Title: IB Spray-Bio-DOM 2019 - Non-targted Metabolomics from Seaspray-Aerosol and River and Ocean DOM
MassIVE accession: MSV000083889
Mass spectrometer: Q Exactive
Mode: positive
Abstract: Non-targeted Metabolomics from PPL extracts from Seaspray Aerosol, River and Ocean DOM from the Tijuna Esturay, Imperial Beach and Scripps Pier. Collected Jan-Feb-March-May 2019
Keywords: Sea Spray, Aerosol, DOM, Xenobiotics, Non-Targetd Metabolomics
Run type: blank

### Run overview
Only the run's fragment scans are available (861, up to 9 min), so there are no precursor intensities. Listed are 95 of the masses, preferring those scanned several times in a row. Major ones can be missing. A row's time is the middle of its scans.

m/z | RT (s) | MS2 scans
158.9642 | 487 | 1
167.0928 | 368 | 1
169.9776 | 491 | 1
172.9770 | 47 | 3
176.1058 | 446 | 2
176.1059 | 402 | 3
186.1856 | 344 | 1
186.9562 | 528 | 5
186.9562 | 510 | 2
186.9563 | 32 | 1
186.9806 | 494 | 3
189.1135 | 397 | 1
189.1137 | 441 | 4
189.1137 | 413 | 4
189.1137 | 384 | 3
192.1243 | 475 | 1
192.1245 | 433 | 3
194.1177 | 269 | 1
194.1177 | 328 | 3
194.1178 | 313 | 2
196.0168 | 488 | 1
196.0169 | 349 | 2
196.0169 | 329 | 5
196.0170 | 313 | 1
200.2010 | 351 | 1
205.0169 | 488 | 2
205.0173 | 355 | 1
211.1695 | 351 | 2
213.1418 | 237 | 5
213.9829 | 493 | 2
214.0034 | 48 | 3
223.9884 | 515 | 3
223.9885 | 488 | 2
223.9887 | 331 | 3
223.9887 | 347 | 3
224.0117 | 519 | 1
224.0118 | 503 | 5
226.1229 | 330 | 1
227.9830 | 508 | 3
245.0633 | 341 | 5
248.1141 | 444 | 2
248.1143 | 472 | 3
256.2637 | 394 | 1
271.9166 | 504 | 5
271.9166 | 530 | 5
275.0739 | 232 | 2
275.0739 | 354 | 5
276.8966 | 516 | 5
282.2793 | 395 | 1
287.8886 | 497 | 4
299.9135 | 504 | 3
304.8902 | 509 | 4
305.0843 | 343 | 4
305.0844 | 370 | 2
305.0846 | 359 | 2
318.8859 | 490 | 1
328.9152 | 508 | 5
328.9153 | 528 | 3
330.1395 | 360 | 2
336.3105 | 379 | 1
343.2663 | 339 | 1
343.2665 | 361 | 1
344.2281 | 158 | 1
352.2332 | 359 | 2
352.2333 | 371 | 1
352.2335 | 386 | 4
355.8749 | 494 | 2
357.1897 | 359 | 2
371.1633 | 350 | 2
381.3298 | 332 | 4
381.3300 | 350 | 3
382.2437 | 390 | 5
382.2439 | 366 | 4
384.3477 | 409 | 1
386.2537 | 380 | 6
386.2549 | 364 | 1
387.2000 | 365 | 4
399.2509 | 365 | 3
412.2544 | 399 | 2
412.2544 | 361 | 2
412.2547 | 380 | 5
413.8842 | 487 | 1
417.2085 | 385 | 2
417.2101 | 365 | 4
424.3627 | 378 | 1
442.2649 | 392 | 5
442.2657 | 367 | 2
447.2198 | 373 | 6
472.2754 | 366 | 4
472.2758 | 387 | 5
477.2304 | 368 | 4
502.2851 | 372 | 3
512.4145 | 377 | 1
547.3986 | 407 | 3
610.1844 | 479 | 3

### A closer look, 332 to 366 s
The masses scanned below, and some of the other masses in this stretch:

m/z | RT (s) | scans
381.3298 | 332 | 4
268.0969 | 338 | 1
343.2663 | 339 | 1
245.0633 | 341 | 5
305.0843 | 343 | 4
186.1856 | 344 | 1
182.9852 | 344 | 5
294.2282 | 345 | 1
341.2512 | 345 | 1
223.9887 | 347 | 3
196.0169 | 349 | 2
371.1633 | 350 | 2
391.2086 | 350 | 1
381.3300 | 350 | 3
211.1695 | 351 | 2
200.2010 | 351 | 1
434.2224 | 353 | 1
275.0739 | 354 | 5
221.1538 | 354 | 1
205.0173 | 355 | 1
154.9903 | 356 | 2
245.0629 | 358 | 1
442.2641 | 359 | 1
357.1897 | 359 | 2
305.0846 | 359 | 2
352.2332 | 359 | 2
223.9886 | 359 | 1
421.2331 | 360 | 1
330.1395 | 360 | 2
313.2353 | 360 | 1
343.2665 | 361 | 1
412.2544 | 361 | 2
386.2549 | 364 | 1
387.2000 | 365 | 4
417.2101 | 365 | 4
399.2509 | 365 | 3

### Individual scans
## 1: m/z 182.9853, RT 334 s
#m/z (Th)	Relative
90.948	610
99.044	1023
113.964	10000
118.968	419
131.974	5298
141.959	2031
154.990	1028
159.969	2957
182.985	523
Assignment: Likely inorganic or metal-containing ion.

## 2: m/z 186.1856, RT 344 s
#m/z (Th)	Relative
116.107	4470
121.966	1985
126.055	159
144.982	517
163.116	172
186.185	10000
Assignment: Ion C11H24NO+, likely [M+H]+ of C11H23NO; structure open.
Chance of each structure for C11H23NO [M+H]+: 18% 4-methyl-N-(2-methylbutyl)pentanamide, CCC(C)CNC(=O)CCC(C)C | 7% CCC(C)CNC(=O)C(C)C(C)C (in silico) | 3% N-[(2S)-2-methylbutyl]hexanamide, CCCCCC(=O)NCC(C)CC | 72% other
Peak formulas, by exact mass: 116.107 C6H14NO+ (C5H10 lost) | 186.185 C11H24NO+ (precursor)

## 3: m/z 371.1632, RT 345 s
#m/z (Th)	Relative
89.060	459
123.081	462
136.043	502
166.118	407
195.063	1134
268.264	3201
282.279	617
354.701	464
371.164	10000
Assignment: Unassigned.

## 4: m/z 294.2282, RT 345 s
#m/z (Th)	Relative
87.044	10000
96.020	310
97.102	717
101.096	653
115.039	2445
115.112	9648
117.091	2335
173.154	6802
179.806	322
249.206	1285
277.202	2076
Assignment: Ion C14H32NO5+, likely [M+NH4]+ of C14H28O5; structure open.
Chance of each structure for C14H28O5 [M+NH4]+: 9% 2-[2-(2-butoxypropoxy)propoxy]propyl formate, CCCCOC(C)COC(C)COC(C)COC=O | 7% CCCCOCC(C)OCC(C)OCC(C)OC=O (in silico) | 3% CCCCOCCCOCCCOCCCOC=O (in silico) | 3% 2-[2-(2-butan-2-yloxypropoxy)propoxy]propyl formate, CCC(C)OC(C)COC(C)COC(C)COC=O | 78% other
Peak formulas, by exact mass: 87.044 C4H7O2+ | 97.102 C7H13+ | 101.096 C6H13O+ | 115.039 C5H7O3+ | 115.112 C7H15O+ | 117.091 C6H13O2+ | 173.154 C10H21O2+ | 249.206 C13H29O4+ (CH3NO lost) | 277.202 C14H29O5+ (NH3 lost)

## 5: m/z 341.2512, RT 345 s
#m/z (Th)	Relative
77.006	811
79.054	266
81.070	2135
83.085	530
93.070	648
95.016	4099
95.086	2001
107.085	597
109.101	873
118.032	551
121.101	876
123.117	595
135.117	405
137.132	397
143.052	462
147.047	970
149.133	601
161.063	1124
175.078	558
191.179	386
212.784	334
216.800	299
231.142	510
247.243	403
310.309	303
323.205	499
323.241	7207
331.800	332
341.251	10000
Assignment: Ranked ion formulas (unconfirmed): C20H37O2S+, score 0.62. Assuming C20H37O2S+: assigned ions: 323.241 C20H35OS+, 247.243 C18H31+, 231.142 C12H23O2S+, 191.179 C14H23+, 175.078 C8H15O2S+, 161.063 C7H13O2S+, 149.133 C11H17+, 147.047 C6H11O2S+, 143.052 C7H11OS+, 137.132 C10H17+, 135.117 C10H15+, 123.117 C9H15+, 121.101 C9H13+, 109.101 C8H13+, 107.085 C8H11+, 95.086 C7H11+, 95.016 C2H7O2S+, 93.070 C7H9+, 83.085 C6H11+, 81.070 C6H9+, 77.006 C2H5OS+. Neutral losses: H2O to 323.241.

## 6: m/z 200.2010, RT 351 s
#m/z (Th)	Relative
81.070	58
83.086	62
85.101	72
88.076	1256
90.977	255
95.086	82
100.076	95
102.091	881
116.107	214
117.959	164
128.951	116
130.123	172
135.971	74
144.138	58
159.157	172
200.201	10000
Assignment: Ion C12H26NO+, likely [M+H]+ of C12H25NO; structure open.
Chance of each structure for C12H25NO [M+H]+: 44% Dodecanamide, CCCCCCCCCCCC(N)=O | 5% N,N-Dimethyldecanamide, CCCCCCCCCC(=O)N(C)C | 51% other
Peak formulas, by exact mass: 81.070 C6H9+ | 83.086 C6H11+ | 85.101 C6H13+ | 88.076 C4H10NO+ | 95.086 C7H11+ | 100.076 C5H10NO+ | 102.091 C5H12NO+ (C7H14 lost) | 116.107 C6H14NO+ (C6H12 lost) | 130.123 C7H16NO+ (C5H10 lost) | 144.138 C8H18NO+ (C4H8 lost) | 200.201 C12H26NO+ (precursor)

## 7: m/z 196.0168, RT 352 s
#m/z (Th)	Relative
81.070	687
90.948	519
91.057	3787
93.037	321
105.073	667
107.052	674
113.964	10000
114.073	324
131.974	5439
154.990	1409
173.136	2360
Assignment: Likely inorganic or metal-containing ion. This scan alone may not settle the call.

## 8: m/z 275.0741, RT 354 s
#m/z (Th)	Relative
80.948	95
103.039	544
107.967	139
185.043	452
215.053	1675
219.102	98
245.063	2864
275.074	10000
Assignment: Tentative composition C9H16NaO8+.
Chance of each structure for C9H16O8 [M+Na]+: 28% acetyloxymethoxymethoxymethoxymethoxymethyl acetate, CC(=O)OCOCOCOCOCOC(C)=O | 72% other
Peak formulas, by exact mass: 103.039 C4H7O3+ | 185.043 C6H10NaO5+ (C3H6O3 lost) | 215.053 C7H12NaO6+ (C2H4O2 lost) | 245.063 C8H14NaO7+ (CH2O lost) | 275.074 C9H16NaO8+ (precursor)

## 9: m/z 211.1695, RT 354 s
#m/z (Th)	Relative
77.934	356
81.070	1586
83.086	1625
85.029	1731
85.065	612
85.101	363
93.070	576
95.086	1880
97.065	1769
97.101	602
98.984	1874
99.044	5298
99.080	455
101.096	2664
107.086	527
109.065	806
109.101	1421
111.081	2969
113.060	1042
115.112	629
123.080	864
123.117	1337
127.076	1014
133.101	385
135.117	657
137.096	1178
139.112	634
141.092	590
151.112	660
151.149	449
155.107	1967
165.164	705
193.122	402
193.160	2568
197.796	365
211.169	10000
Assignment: Ion C13H23O2+, likely [M+H]+ of C13H22O2; structure open.
Peak formulas, by exact mass: 81.070 C6H9+ | 83.086 C6H11+ | 85.029 C4H5O2+ | 85.065 C5H9O+ | 85.101 C6H13+ | 93.070 C7H9+ | 95.086 C7H11+ | 97.065 C6H9O+ | 97.101 C7H13+ | 99.044 C5H7O2+ | 99.080 C6H11O+ | 101.096 C6H13O+ | 107.086 C8H11+ | 109.065 C7H9O+ | 109.101 C8H13+ | 111.081 C7H11O+ | 113.060 C6H9O2+ (C7H14 lost) | 115.112 C7H15O+ (C6H8O lost) | 123.080 C8H11O+ (C5H12O lost) | 123.117 C9H15+ (C4H8O2 lost) | 127.076 C7H11O2+ (C6H12 lost) | 133.101 C10H13+ | 135.117 C10H15+ (C3H8O2 lost) | 137.096 C9H13O+ (C4H10O lost) | 139.112 C9H15O+ (C4H8O lost) | 141.092 C8H13O2+ (C5H10 lost) | 151.112 C10H15O+ (C3H8O lost) | 151.149 C11H19+ (C2H4O2 lost) | 155.107 C9H15O2+ (C4H8 lost) | 165.164 C12H21+ (CH2O2 lost) | 193.160 C13H21O+ (H2O lost) | 211.169 C13H23O2+ (precursor)

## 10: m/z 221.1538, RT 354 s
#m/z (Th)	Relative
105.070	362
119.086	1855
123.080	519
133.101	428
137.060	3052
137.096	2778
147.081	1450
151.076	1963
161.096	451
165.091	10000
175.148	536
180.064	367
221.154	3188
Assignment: Composition C14H21O2+; not identified further.
Peak formulas, by exact mass: 119.086 C9H11+ | 123.080 C8H11O+ (C6H10O lost) | 133.101 C10H13+ (C4H8O2 lost) | 137.060 C8H9O2+ (C6H12 lost) | 137.096 C9H13O+ (C5H8O lost) | 147.081 C10H11O+ (C4H10O lost) | 151.076 C9H11O2+ (C5H10 lost) | 161.096 C11H13O+ (C3H8O lost) | 165.091 C10H13O2+ (C4H8 lost) | 175.148 C13H19+ (CH2O2 lost) | 221.154 C14H21O2+ (precursor)

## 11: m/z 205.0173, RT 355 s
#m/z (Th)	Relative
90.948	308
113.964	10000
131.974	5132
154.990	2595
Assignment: Likely inorganic or metal-containing ion.

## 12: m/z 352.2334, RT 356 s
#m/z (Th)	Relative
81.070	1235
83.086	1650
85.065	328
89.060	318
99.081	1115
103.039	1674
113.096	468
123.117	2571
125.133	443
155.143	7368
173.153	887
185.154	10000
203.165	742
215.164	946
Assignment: Composition C16H34NO7+; not identified further.
Peak formulas, by exact mass: 81.070 C6H9+ | 83.086 C6H11+ | 99.081 C6H11O+ | 103.039 C4H7O3+ | 113.096 C7H13O+ | 123.117 C9H15+ | 125.133 C9H17+ | 155.143 C10H19O+ | 173.153 C10H21O2+ | 185.154 C11H21O2+ | 203.165 C11H23O3+ | 215.164 C12H23O3+

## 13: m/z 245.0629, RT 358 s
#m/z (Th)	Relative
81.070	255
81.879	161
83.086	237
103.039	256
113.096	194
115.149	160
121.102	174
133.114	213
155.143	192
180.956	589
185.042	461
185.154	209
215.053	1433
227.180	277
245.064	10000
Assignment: Tentative composition C8H14NaO7+. This scan alone may not settle the call.
Peak formulas, by exact mass: 81.070 C6H9+ | 83.086 C6H11+ | 103.039 C4H7O3+ | 185.042 C6H10NaO5+ (C2H4O2 lost) | 215.053 C7H12NaO6+ (CH2O lost) | 245.064 C8H14NaO7+ (precursor)

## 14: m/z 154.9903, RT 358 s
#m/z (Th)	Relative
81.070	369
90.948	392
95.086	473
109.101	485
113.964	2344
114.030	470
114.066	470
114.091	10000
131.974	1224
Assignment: Likely iron adduct ion: FeC4H7N2O+. This scan alone may not settle the call.

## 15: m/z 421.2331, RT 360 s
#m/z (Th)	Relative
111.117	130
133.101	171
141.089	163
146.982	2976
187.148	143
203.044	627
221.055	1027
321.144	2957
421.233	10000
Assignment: Ion C18H39NaO7P+, likely [M+Na]+ of C18H39O7P; structure open.
Chance of each structure for C18H39O7P [M+Na]+: 17% Tri(butoxyethyl)phosphate, CCCCOCCOP(=O)(OCCOCCCC)OCCOCCCC | 83% other
Peak formulas, by exact mass: 111.117 C8H15+ | 133.101 C10H13+ | 141.089 C6H14NaO2+ | 146.982 C2H5NaO4P+ | 187.148 C14H19+ | 203.044 C6H13NaO4P+ | 221.055 C6H15NaO5P+ | 321.144 C12H27NaO6P+ | 421.233 C18H39NaO7P+ (precursor)

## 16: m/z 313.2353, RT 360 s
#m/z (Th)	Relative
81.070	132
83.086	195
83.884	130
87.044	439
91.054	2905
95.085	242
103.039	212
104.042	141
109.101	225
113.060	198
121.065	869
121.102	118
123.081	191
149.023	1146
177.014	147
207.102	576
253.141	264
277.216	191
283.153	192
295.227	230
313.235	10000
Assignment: Ion C16H34NaO4+, likely [M+Na]+ of C16H34O4; structure open. Class: Organooxygen compounds. This ion alone may not settle the call.
Peak formulas, by exact mass: 81.070 C6H9+ | 83.086 C6H11+ | 87.044 C4H7O2+ | 91.054 C7H7+ | 95.085 C7H11+ | 103.039 C4H7O3+ | 109.101 C8H13+ | 113.060 C6H9O2+ | 121.102 C9H13+ | 123.081 C8H11O+ | 313.235 C16H34NaO4+ (precursor)

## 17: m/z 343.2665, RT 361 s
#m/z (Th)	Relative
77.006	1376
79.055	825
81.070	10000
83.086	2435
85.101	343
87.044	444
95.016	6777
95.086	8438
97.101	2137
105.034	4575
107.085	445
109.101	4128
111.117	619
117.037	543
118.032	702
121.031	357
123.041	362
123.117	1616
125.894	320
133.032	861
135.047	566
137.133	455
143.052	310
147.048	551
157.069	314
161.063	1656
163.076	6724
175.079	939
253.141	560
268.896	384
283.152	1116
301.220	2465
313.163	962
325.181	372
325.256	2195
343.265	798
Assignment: Ion C20H39O2S+, likely [M+H]+ of C20H38O2S; structure open. This scan alone may not settle the call.
Peak formulas, by exact mass: 77.006 C2H5OS+ | 79.055 C6H7+ | 81.070 C6H9+ | 83.086 C6H11+ | 87.044 C4H7O2+ | 95.016 C2H7O2S+ | 95.086 C7H11+ | 97.101 C7H13+ | 107.085 C8H11+ | 109.101 C8H13+ | 111.117 C8H15+ | 117.037 C5H9OS+ | 123.117 C9H15+ | 133.032 C5H9O2S+ | 135.047 C5H11O2S+ | 137.133 C10H17+ | 147.048 C6H11O2S+ | 161.063 C7H13O2S+ | 175.079 C8H15O2S+ | 301.220 C17H33O2S+ (C3H6 lost) | 325.256 C20H37OS+ (H2O lost) | 343.265 C20H39O2S+ (precursor)

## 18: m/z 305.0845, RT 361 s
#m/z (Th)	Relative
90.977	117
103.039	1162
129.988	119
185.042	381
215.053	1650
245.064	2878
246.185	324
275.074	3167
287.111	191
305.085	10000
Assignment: Tentative composition C10H18NaO9+.
Peak formulas, by exact mass: 103.039 C4H7O3+ | 185.042 C6H10NaO5+ | 215.053 C7H12NaO6+ (C3H6O3 lost) | 245.064 C8H14NaO7+ (C2H4O2 lost) | 275.074 C9H16NaO8+ (CH2O lost) | 305.085 C10H18NaO9+ (precursor)

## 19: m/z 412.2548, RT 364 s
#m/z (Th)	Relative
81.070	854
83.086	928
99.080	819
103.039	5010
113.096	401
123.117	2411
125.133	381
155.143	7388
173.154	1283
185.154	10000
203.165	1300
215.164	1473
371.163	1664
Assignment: Ion C18H38NO9+, likely [M+NH4]+ of C18H34O9; structure open.
Peak formulas, by exact mass: 81.070 C6H9+ | 83.086 C6H11+ | 99.080 C6H11O+ | 103.039 C4H7O3+ | 113.096 C7H13O+ | 123.117 C9H15+ | 155.143 C10H19O+ | 173.154 C10H21O2+ | 185.154 C11H21O2+ | 203.165 C11H23O3+ | 215.164 C12H23O3+

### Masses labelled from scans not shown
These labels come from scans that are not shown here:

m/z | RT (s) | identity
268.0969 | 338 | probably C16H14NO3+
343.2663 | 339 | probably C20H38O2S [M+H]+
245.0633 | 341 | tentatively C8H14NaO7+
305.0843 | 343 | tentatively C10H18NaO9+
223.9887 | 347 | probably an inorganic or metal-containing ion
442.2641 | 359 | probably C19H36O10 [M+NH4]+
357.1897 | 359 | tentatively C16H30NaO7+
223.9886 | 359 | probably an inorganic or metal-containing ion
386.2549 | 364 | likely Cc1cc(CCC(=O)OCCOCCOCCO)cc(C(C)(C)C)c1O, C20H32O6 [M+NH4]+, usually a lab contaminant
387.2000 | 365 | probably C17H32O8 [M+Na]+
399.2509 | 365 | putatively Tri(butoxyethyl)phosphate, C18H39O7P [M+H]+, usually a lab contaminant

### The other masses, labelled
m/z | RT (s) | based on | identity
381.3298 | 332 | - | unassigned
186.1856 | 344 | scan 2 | probably C11H23NO [M+H]+
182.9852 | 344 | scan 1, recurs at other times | probably an inorganic or metal-containing ion (perhaps background, or a peak's tail)
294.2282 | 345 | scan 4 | probably C14H28O5 [M+NH4]+
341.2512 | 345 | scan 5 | unassigned
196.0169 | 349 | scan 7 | probably an inorganic or metal-containing ion
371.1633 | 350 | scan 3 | unassigned
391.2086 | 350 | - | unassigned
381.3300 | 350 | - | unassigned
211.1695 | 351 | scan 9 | probably C13H22O2 [M+H]+
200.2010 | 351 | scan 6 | probably C12H25NO [M+H]+
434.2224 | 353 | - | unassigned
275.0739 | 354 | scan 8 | tentatively C9H16NaO8+
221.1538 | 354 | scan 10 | C14H21O2+
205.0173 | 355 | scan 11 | probably an inorganic or metal-containing ion
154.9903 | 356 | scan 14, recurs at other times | probably an iron adduct ion (perhaps background, or a peak's tail)
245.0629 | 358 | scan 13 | tentatively C8H14NaO7+
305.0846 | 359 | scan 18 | tentatively C10H18NaO9+
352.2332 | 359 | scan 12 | C16H34NO7+
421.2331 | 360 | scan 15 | probably C18H39O7P [M+Na]+
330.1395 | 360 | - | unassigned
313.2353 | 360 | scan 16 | probably C16H34O4 [M+Na]+
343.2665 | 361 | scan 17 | probably C20H38O2S [M+H]+
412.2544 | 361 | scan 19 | probably C18H34O9 [M+NH4]+
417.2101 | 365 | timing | probably [M+Na]+ of the molecule that gives 412.2544 (C18H34O9)

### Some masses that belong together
- At 361 s, 2 masses probably come from one molecule, C18H34O9: 412.2544 [M+NH4]+ and 417.2101 [M+Na]+.